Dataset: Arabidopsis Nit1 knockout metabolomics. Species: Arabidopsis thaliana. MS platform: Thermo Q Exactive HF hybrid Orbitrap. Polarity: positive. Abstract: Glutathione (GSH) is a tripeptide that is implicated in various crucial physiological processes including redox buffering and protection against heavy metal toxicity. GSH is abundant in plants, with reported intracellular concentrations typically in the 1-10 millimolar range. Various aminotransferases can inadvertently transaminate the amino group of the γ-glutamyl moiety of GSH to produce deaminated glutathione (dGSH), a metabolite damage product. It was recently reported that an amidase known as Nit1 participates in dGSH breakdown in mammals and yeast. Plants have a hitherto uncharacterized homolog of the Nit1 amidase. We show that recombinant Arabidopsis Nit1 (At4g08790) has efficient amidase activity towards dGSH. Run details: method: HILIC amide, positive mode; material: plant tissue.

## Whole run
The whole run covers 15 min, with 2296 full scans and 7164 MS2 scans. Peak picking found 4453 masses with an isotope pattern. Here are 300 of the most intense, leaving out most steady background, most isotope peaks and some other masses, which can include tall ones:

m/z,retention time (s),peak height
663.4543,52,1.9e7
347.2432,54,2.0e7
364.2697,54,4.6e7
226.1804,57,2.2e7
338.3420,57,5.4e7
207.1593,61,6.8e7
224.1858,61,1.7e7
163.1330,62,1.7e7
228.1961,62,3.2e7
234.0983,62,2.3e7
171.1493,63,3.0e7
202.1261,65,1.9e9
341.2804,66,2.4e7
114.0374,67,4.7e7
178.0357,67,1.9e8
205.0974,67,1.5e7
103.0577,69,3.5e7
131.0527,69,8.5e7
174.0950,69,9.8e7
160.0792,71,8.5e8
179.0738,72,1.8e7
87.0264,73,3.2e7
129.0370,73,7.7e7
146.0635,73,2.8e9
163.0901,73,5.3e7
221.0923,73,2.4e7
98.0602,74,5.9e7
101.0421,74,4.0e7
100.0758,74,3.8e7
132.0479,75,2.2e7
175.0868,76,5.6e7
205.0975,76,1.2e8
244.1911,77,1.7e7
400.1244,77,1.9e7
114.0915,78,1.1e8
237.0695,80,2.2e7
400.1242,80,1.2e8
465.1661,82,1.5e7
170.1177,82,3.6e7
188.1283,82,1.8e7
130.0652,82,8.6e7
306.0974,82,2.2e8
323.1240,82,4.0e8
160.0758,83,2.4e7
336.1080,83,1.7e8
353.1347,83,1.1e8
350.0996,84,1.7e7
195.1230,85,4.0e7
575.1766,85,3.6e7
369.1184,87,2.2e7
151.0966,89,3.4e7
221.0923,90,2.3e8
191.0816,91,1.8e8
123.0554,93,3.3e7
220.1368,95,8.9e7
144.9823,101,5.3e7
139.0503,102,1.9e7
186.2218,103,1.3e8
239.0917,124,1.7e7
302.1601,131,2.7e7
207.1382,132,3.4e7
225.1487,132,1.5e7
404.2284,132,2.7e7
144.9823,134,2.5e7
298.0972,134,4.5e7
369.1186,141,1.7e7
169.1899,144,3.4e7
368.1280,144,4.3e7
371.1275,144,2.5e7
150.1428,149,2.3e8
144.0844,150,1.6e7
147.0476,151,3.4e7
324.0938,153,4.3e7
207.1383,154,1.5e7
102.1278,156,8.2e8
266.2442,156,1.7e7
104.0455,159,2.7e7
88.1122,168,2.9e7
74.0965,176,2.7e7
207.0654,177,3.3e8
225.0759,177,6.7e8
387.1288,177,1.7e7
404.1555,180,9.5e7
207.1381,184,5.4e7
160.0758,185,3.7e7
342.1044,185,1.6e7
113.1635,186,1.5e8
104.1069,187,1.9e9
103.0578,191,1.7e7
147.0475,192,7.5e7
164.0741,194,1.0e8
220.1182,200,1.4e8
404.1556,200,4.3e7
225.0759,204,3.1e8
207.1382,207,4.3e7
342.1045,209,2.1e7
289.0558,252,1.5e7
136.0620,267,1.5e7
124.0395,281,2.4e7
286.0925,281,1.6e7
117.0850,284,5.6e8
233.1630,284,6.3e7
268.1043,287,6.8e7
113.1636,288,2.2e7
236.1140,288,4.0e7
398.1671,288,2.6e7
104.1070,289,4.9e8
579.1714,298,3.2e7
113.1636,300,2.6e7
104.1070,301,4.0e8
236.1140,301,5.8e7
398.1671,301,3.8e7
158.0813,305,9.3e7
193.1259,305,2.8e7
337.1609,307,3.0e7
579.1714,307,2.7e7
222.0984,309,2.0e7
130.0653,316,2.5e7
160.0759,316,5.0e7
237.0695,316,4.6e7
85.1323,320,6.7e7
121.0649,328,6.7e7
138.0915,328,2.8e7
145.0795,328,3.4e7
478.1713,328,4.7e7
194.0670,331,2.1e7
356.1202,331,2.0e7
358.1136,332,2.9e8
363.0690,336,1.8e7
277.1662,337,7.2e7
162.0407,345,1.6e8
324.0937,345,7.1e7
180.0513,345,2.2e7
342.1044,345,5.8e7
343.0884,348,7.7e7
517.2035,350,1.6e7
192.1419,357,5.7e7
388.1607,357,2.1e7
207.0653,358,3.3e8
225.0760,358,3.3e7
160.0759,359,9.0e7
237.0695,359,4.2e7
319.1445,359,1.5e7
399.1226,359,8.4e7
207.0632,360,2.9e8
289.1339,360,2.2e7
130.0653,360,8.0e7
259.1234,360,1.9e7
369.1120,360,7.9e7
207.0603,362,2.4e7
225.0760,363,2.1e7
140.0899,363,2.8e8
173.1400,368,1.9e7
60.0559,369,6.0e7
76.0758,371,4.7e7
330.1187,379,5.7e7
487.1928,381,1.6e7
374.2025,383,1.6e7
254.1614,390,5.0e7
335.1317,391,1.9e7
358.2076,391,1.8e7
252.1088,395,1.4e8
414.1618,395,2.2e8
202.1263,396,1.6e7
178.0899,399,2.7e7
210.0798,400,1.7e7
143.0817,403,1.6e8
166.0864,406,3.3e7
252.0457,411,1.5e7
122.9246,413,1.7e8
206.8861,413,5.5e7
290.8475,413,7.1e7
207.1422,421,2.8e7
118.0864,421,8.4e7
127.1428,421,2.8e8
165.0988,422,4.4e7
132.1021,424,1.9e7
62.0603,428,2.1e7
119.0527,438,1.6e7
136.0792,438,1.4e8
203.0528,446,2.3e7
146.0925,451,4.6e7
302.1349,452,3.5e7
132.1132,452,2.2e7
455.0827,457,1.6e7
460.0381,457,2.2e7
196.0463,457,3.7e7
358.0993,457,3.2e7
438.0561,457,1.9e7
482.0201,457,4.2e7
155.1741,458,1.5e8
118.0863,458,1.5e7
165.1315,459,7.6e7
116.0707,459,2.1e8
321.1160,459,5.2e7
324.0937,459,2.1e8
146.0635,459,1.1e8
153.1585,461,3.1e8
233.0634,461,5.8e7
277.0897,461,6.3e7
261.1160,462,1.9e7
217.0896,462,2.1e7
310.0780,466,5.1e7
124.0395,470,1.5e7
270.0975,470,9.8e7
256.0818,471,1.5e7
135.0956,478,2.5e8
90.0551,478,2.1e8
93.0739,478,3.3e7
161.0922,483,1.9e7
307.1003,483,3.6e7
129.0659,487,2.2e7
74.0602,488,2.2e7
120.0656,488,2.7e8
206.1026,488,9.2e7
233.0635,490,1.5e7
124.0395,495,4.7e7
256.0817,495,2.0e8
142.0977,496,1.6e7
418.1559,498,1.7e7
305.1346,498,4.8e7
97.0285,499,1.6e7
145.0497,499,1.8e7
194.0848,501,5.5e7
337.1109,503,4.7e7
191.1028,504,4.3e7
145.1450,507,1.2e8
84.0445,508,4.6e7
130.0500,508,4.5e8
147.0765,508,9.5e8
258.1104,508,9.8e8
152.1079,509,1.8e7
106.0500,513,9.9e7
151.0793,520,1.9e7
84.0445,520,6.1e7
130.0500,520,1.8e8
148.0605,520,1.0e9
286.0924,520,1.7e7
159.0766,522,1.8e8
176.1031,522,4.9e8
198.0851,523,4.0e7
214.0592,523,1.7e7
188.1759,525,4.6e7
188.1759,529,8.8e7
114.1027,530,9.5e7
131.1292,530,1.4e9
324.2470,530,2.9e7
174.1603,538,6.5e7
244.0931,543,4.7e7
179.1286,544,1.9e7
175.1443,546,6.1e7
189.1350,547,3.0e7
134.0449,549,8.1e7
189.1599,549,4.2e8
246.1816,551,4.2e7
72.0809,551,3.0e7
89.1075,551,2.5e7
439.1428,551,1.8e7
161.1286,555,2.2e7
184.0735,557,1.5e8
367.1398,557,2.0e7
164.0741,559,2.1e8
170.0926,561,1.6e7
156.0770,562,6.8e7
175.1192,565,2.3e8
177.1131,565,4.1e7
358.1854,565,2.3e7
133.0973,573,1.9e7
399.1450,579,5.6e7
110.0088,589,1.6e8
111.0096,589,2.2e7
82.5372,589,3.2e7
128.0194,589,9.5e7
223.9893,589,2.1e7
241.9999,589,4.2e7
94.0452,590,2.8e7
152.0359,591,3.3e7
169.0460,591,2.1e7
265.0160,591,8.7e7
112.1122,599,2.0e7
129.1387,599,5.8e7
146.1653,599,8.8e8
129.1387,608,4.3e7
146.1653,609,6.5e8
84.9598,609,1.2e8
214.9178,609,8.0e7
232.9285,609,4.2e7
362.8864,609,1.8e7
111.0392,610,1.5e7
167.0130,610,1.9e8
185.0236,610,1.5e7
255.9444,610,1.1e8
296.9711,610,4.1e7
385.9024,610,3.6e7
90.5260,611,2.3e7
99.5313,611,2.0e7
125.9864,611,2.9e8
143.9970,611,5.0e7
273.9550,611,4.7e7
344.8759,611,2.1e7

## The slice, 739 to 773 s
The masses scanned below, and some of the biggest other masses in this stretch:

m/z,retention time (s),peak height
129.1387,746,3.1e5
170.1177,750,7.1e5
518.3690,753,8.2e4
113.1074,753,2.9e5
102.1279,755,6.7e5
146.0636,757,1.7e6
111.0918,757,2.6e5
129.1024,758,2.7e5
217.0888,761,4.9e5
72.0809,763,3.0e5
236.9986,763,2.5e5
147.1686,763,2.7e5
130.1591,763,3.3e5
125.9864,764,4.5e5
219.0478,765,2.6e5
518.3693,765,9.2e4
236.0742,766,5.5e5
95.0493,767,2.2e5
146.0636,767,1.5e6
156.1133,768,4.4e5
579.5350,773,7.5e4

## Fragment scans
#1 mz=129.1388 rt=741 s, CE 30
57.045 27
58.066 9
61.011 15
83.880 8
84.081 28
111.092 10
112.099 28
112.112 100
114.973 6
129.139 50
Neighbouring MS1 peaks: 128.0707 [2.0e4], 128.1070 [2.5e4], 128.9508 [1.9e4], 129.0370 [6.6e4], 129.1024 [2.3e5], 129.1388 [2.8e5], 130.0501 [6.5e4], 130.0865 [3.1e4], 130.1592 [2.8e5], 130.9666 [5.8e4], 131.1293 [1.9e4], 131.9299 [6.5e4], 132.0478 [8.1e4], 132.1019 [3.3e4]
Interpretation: Likely formula C7H16N2 ([M+H]+, ion C7H17N2+). Estimated probability 0.96.
Peak assignments:
- 57.045 = C2H5N2+ (C5H12 lost)
- 58.066 = C3H8N+ (C4H9N lost)
- 84.081 = C5H10N+ (C2H7N lost)
- 112.112 = C7H14N+ (NH3 lost)
- 129.139 = precursor

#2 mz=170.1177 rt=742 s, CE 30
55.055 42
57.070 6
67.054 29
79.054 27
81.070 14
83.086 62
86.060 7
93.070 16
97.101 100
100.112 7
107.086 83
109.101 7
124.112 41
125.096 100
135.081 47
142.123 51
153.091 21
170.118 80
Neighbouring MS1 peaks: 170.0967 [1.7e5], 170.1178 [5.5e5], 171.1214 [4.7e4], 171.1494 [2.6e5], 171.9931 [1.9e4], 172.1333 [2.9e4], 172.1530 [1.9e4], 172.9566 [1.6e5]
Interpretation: The ion is C9H16NO2+. Estimated probability 1.00.
Peak assignments:
- 55.055 = C4H7+
- 57.070 = C4H9+
- 67.054 = C5H7+
- 79.054 = C6H7+ (C3H9NO2 lost)
- 81.070 = C6H9+ (C3H7NO2 lost)
- 83.086 = C6H11+ (C3H5NO2 lost)
- 86.060 = C4H8NO+ (C5H8O lost)
- 93.070 = C7H9+ (C2H7NO2 lost)
- 97.101 = C7H13+ (C2H3NO2 lost)
- 100.112 = C6H14N+ (C3H2O2 lost)
- 107.086 = C8H11+ (CH5NO2 lost)
- 109.101 = C8H13+ (CH3NO2 lost)
- 124.112 = C8H14N+ (CH2O2 lost)
- 125.096 = C8H13O+ (CH3NO lost)
- 135.081 = C9H11O+ (H2O + NH3 lost)
- 142.123 = C8H16NO+ (CO lost)
- 153.091 = C9H13O2+ (NH3 lost)
- 170.118 = precursor

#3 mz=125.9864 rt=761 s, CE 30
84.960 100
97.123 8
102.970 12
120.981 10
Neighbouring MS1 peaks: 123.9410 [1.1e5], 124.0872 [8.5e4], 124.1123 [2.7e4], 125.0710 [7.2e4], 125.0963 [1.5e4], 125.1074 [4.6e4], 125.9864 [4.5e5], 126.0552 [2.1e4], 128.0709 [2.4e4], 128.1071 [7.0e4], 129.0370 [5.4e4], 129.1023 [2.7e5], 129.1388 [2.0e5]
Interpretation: Likely calcium adduct ion: CaC3H4NO2+. Estimated probability 0.65.

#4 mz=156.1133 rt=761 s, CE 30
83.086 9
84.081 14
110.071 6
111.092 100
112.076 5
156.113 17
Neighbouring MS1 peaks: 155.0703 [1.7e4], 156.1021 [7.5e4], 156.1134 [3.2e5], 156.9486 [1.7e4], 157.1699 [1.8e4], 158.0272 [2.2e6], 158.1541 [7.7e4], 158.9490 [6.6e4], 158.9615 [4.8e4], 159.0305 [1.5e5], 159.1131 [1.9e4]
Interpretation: Likely formula C7H13N3O ([M+H]+, ion C7H14N3O+). Estimated probability 0.72. Class: Carboxylic acids and derivatives.
Peak assignments:
- 83.086 = C6H11+ (CH3N3O lost)
- 84.081 = C5H10N+ (C2H4N2O lost)
- 110.071 = C5H8N3+ (C2H6O lost)
- 111.092 = C6H11N2+ (CH3NO lost)
- 112.076 = C6H10NO+ (CH4N2 lost)
- 156.113 = precursor

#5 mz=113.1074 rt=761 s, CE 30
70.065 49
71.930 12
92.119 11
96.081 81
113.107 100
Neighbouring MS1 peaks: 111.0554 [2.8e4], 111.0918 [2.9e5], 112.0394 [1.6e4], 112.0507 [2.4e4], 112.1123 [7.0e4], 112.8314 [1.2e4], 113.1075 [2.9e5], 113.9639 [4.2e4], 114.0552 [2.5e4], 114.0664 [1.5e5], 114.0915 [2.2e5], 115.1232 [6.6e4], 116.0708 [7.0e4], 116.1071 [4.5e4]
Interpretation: Likely formula C6H12N2 ([M+H]+, ion C6H13N2+). Estimated probability 0.88.
Peak assignments:
- 70.065 = C4H8N+ (C2H5N lost)
- 96.081 = C6H10N+ (NH3 lost)
- 113.107 = precursor

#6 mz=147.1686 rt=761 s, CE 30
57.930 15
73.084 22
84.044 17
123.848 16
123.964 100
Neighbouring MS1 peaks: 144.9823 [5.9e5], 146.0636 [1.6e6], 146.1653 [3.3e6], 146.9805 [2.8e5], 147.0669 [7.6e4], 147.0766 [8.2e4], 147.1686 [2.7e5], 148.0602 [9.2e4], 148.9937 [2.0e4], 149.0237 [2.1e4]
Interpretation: The ion is C7H20N3+. What was isolated is the M+1 isotope of that ion. The spectrum may be mixed.

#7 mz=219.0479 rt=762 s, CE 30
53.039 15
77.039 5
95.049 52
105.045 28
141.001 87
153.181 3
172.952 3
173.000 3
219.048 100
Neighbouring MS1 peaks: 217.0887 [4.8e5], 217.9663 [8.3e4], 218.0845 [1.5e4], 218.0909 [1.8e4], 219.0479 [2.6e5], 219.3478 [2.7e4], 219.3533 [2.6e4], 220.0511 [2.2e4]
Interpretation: [M+H]+ of C12H10O2S, probably Diphenylsulfone, O=S(=O)(c1ccccc1)c1ccccc1. Estimated probability 0.90. Class: Benzene and substituted derivatives.
Peak assignments:
- 53.039 = C4H5+
- 77.039 = C6H5+ phenyl
- 95.049 = C6H7O+
- 141.001 = C6H5O2S+ (C6H6 lost)
- 219.048 = precursor
Chance of each structure for C12H10O2S [M+H]+:
- Diphenylsulfone, O=S(=O)(c1ccccc1)c1ccccc1, p=90%
- other, p=10%

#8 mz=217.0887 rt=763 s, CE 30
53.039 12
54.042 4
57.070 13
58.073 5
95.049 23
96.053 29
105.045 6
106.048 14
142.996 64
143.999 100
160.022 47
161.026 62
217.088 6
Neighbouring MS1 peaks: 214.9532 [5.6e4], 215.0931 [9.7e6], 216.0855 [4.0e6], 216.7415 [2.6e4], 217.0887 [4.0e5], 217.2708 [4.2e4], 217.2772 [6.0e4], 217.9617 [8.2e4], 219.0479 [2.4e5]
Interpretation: Likely magnesium adduct ion: MgC4H16N3O4Na+. Estimated probability 0.55.

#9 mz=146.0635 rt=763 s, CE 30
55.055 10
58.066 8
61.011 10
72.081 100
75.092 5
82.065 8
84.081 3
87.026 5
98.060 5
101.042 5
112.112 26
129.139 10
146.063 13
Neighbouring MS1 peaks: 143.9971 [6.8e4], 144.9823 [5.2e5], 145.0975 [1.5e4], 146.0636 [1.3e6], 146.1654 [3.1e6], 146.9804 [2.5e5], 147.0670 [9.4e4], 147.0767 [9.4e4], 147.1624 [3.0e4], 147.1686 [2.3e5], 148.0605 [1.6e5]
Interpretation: Likely formula C6H11NOS ([M+H]+, ion C6H12NOS+). Estimated probability 0.90. The spectrum may be mixed.
Peak assignments:
- 55.055 = C4H7+ (C2H5NOS lost)
- 58.066 = C3H8N+ (C3H4OS lost)
- 61.011 = C2H5S+ (C4H7NO lost)
- 72.081 = C4H10N+ (C2H2OS lost)
- 82.065 = C5H8N+ (CH4OS lost)
- 87.026 = C4H7S+ (C2H5NO lost)
- 98.060 = C5H8NO+ (CH4S lost)
- 101.042 = C5H9S+ (CH3NO lost)
- 146.063 = precursor
Chance of each structure for C6H11NOS [M+H]+:
- 2-propan-2-yl-1,3-thiazolidin-4-one, CC(C)C1NC(=O)CS1, p=12%
- 6,6-dimethylthiomorpholin-3-one, CC1(C)CNC(=O)CS1, p=5%
- 2-propyl-1,3-thiazolidin-4-one, CCCC1NC(=O)CS1, p=4%
- other, p=79%

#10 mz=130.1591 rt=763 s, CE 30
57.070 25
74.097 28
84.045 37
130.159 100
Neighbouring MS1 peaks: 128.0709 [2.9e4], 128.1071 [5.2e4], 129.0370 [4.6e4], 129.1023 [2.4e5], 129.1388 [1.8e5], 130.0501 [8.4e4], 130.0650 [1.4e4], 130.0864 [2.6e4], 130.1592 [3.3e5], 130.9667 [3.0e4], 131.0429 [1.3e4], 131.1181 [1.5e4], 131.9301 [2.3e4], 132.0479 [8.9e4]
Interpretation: The ion is C8H20N+. Estimated probability 1.00. Class: Organonitrogen compounds.
Peak assignments:
- 57.070 = C4H9+ (C4H11N lost)
- 74.097 = C4H12N+ (C4H8 lost)
- 130.159 = precursor

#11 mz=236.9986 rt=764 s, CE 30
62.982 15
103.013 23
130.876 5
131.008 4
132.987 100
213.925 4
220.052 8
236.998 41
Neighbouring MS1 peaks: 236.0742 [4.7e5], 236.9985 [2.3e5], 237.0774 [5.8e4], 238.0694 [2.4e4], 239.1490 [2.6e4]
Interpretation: Likely inorganic or metal-containing ion. Estimated probability 0.80.

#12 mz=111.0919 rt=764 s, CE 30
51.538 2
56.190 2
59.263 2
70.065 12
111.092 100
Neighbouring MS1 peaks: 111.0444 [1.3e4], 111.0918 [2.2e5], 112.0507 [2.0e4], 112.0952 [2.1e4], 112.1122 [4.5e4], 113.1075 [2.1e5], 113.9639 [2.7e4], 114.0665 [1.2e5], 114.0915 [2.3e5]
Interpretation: The ion is C6H11N2+. A better scan would help confirm this. Estimated probability 0.97.
Peak assignments:
- 70.065 = C4H8N+ (C2H3N lost)
- 111.092 = precursor

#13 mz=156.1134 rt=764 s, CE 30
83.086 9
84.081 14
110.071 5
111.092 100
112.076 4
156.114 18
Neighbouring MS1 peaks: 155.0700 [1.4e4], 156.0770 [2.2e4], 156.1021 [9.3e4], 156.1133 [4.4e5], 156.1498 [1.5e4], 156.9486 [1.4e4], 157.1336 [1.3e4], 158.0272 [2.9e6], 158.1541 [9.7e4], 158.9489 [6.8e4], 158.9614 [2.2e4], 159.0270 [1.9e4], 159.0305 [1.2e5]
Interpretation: Likely formula C7H13N3O ([M+H]+, ion C7H14N3O+). Estimated probability 0.72. Class: Carboxylic acids and derivatives.
Peak assignments:
- 83.086 = C6H11+ (CH3N3O lost)
- 84.081 = C5H10N+ (C2H4N2O lost)
- 110.071 = C5H8N3+ (C2H6O lost)
- 111.092 = C6H11N2+ (CH3NO lost)
- 112.076 = C6H10NO+ (CH4N2 lost)
- 156.114 = precursor

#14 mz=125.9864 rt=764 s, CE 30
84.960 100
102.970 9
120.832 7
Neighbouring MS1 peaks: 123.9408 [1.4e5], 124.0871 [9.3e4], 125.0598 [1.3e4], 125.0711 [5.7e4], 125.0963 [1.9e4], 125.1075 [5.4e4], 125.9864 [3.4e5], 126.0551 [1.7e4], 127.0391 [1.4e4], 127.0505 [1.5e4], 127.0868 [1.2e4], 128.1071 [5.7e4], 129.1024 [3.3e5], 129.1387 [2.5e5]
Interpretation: Likely inorganic or metal-containing ion. A better scan would help confirm this. Estimated probability 0.78.

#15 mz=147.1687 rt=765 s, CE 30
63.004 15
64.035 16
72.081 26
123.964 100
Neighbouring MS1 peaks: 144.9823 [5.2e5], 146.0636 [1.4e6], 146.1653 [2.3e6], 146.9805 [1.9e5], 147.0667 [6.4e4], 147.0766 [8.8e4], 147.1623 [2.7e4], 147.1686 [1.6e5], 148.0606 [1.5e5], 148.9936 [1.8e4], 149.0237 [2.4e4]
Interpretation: The ion is C7H20N3+. What was isolated is the M+1 isotope of that ion. The spectrum may be mixed.

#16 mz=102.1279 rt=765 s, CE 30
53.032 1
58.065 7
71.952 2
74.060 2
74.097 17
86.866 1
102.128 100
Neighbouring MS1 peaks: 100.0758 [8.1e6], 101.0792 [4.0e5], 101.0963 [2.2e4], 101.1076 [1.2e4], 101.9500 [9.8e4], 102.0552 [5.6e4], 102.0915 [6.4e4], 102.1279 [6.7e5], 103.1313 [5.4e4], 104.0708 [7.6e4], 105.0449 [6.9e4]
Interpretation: Likely formula C6H15N ([M+H]+, ion C6H16N+). Estimated probability 0.89. Class: Organonitrogen compounds.
Peak assignments:
- 58.065 = C3H8N+ (C3H8 lost)
- 74.097 = C4H12N+ (C2H4 lost)
- 102.128 = precursor
Chance of each structure for C6H15N [M+H]+:
- Triethylamine, CCN(CC)CC, p=44%
- other, p=56%

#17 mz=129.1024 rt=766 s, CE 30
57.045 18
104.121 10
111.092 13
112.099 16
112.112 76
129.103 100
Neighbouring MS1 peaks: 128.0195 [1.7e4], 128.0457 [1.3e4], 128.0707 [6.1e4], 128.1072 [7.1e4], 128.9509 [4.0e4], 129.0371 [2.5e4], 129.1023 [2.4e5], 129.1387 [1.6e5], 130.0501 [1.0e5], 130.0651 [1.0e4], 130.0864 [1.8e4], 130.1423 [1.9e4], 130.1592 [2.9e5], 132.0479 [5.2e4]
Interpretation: Likely formula C6H12N2O ([M+H]+, ion C6H13N2O+).

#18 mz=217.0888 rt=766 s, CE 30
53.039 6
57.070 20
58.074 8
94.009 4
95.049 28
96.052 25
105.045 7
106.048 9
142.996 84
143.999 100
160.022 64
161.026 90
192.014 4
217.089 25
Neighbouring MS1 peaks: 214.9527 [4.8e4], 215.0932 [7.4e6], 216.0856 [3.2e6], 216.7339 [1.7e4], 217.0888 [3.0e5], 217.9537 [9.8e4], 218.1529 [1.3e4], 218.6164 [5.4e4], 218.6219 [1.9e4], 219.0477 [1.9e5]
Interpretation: Likely magnesium adduct ion: MgC4H16N3O4Na+. Estimated probability 0.55.

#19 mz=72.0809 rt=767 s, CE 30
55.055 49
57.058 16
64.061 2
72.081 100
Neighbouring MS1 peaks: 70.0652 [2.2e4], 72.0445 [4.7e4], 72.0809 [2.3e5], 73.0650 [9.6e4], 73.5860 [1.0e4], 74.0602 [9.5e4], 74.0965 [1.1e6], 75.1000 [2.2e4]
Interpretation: The ion is C4H10N+. May be an in-source fragment. Estimated probability 1.00.
Peak assignments:
- 55.055 = C4H7+ (NH3 lost)
- 72.081 = precursor

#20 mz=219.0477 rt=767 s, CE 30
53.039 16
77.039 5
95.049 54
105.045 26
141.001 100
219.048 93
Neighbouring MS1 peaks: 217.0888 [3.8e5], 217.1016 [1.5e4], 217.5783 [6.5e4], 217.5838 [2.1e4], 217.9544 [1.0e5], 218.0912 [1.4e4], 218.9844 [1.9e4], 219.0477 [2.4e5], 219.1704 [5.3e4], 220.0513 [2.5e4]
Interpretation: [M+H]+ of C12H10O2S, probably Diphenylsulfone, O=S(=O)(c1ccccc1)c1ccccc1. Estimated probability 0.90. Class: Benzene and substituted derivatives.
Peak assignments:
- 53.039 = C4H5+
- 77.039 = C6H5+ phenyl
- 95.049 = C6H7O+
- 141.001 = C6H5O2S+ (C6H6 lost)
- 219.048 = precursor
Chance of each structure for C12H10O2S [M+H]+:
- Diphenylsulfone, O=S(=O)(c1ccccc1)c1ccccc1, p=90%
- other, p=10%

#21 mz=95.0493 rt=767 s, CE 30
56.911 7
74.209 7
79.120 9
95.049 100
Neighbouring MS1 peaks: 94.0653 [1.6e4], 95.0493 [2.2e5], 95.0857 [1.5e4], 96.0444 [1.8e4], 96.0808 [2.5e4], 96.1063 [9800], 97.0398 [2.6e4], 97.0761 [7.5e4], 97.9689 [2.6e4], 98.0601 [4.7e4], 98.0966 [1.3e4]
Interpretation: The ion is C6H7O+. A better scan would help confirm this.

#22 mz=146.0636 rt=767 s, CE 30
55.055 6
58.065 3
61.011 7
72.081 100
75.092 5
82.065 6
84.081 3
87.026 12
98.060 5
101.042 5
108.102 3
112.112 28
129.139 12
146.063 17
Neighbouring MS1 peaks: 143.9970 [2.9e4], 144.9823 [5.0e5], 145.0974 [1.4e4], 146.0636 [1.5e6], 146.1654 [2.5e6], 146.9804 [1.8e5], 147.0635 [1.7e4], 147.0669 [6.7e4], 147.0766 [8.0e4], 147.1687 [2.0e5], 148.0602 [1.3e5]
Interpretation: Likely formula C6H11NOS ([M+H]+, ion C6H12NOS+). Estimated probability 0.89. The spectrum may be mixed.
Peak assignments:
- 55.055 = C4H7+ (C2H5NOS lost)
- 61.011 = C2H5S+ (C4H7NO lost)
- 72.081 = C4H10N+ (C2H2OS lost)
- 82.065 = C5H8N+ (CH4OS lost)
- 87.026 = C4H7S+ (C2H5NO lost)
- 98.060 = C5H8NO+ (CH4S lost)
- 101.042 = C5H9S+ (CH3NO lost)
- 146.063 = precursor
Chance of each structure for C6H11NOS [M+H]+:
- 2-propan-2-yl-1,3-thiazolidin-4-one, CC(C)C1NC(=O)CS1, p=12%
- 6,6-dimethylthiomorpholin-3-one, CC1(C)CNC(=O)CS1, p=5%
- 2-propyl-1,3-thiazolidin-4-one, CCCC1NC(=O)CS1, p=4%
- other, p=79%

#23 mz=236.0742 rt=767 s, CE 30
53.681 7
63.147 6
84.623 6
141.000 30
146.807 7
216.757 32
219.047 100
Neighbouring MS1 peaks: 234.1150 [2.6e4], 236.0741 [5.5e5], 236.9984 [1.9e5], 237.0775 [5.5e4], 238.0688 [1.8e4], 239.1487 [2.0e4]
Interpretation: The ion is C12H14NO2S+. Estimated probability 0.96.
Peak assignments:
- 141.000 = C6H5O2S+ (C6H9N lost)
- 219.047 = C12H11O2S+ (NH3 lost)

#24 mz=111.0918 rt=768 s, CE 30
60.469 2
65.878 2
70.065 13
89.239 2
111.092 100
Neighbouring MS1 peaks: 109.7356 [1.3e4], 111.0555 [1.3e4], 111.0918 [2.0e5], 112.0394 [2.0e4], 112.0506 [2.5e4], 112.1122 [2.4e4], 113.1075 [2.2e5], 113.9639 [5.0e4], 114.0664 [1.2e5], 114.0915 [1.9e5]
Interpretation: The ion is C6H11N2+. A better scan would help confirm this. Estimated probability 0.98.
Peak assignments:
- 70.065 = C4H8N+ (C2H3N lost)
- 111.092 = precursor

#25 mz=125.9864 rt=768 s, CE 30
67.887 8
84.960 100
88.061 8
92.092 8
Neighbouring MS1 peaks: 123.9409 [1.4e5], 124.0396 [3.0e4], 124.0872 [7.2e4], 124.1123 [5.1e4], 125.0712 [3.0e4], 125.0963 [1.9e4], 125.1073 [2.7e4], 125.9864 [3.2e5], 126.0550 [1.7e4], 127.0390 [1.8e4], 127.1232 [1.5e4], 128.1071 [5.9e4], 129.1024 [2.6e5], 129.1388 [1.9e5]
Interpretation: Likely inorganic or metal-containing ion. Estimated probability 0.65.

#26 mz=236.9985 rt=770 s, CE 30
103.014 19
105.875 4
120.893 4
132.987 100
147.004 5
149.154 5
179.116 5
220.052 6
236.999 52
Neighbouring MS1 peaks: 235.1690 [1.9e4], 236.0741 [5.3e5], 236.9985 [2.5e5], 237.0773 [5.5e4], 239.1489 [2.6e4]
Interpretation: Likely inorganic or metal-containing ion. Estimated probability 0.80.

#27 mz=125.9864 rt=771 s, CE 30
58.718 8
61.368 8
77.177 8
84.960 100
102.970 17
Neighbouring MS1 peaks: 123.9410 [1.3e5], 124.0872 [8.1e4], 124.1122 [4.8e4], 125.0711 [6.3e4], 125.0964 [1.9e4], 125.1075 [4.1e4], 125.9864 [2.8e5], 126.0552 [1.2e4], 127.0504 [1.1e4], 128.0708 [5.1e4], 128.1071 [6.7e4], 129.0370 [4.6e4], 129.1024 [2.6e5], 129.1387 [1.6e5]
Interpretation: Likely calcium adduct ion: CaC3H4NO2+. A better scan would help confirm this. Estimated probability 0.88.

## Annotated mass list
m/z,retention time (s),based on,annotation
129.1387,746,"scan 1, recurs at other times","probably C7H16N2 [M+H]+ (perhaps background, or a peak's tail)"
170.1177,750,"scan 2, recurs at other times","C9H16NO2+ (perhaps background, or a peak's tail)"
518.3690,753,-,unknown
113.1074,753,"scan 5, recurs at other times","probably C6H12N2 [M+H]+ (perhaps background, or a peak's tail)"
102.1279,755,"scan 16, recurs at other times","probably C6H15N [M+H]+ (perhaps background, or a peak's tail)"
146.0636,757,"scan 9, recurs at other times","probably C6H11NOS [M+H]+ (the spectrum may be mixed) (perhaps background, or a peak's tail)"
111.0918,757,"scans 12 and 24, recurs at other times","probably C6H11N2+ (perhaps background, or a peak's tail)"
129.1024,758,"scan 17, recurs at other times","probably C6H12N2O [M+H]+ (perhaps background, or a peak's tail)"
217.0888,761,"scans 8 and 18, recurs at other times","probably a magnesium adduct ion (perhaps background, or a peak's tail)"
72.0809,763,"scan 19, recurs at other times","C4H10N+ (perhaps background, or a peak's tail)"
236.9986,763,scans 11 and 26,probably an inorganic or metal-containing ion
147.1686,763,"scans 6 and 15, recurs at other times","perhaps an isotope peak of C7H20N3+ (perhaps background, or a peak's tail)"
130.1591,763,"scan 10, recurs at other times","C8H20N+ (perhaps background, or a peak's tail)"
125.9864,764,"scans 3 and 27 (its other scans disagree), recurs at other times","probably a calcium adduct ion (perhaps background, or a peak's tail)"
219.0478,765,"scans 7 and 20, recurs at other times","likely Diphenylsulfone, C12H10O2S [M+H]+, usually a lab contaminant (perhaps background, or a peak's tail)"
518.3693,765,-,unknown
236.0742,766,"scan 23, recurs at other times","C12H14NO2S+ (perhaps background, or a peak's tail)"
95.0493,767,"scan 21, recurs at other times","probably C6H7O+ (perhaps background, or a peak's tail)"
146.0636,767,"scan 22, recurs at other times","probably C6H11NOS [M+H]+ (the spectrum may be mixed) (perhaps background, or a peak's tail)"
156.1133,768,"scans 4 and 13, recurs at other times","probably C7H13N3O [M+H]+ (perhaps background, or a peak's tail)"
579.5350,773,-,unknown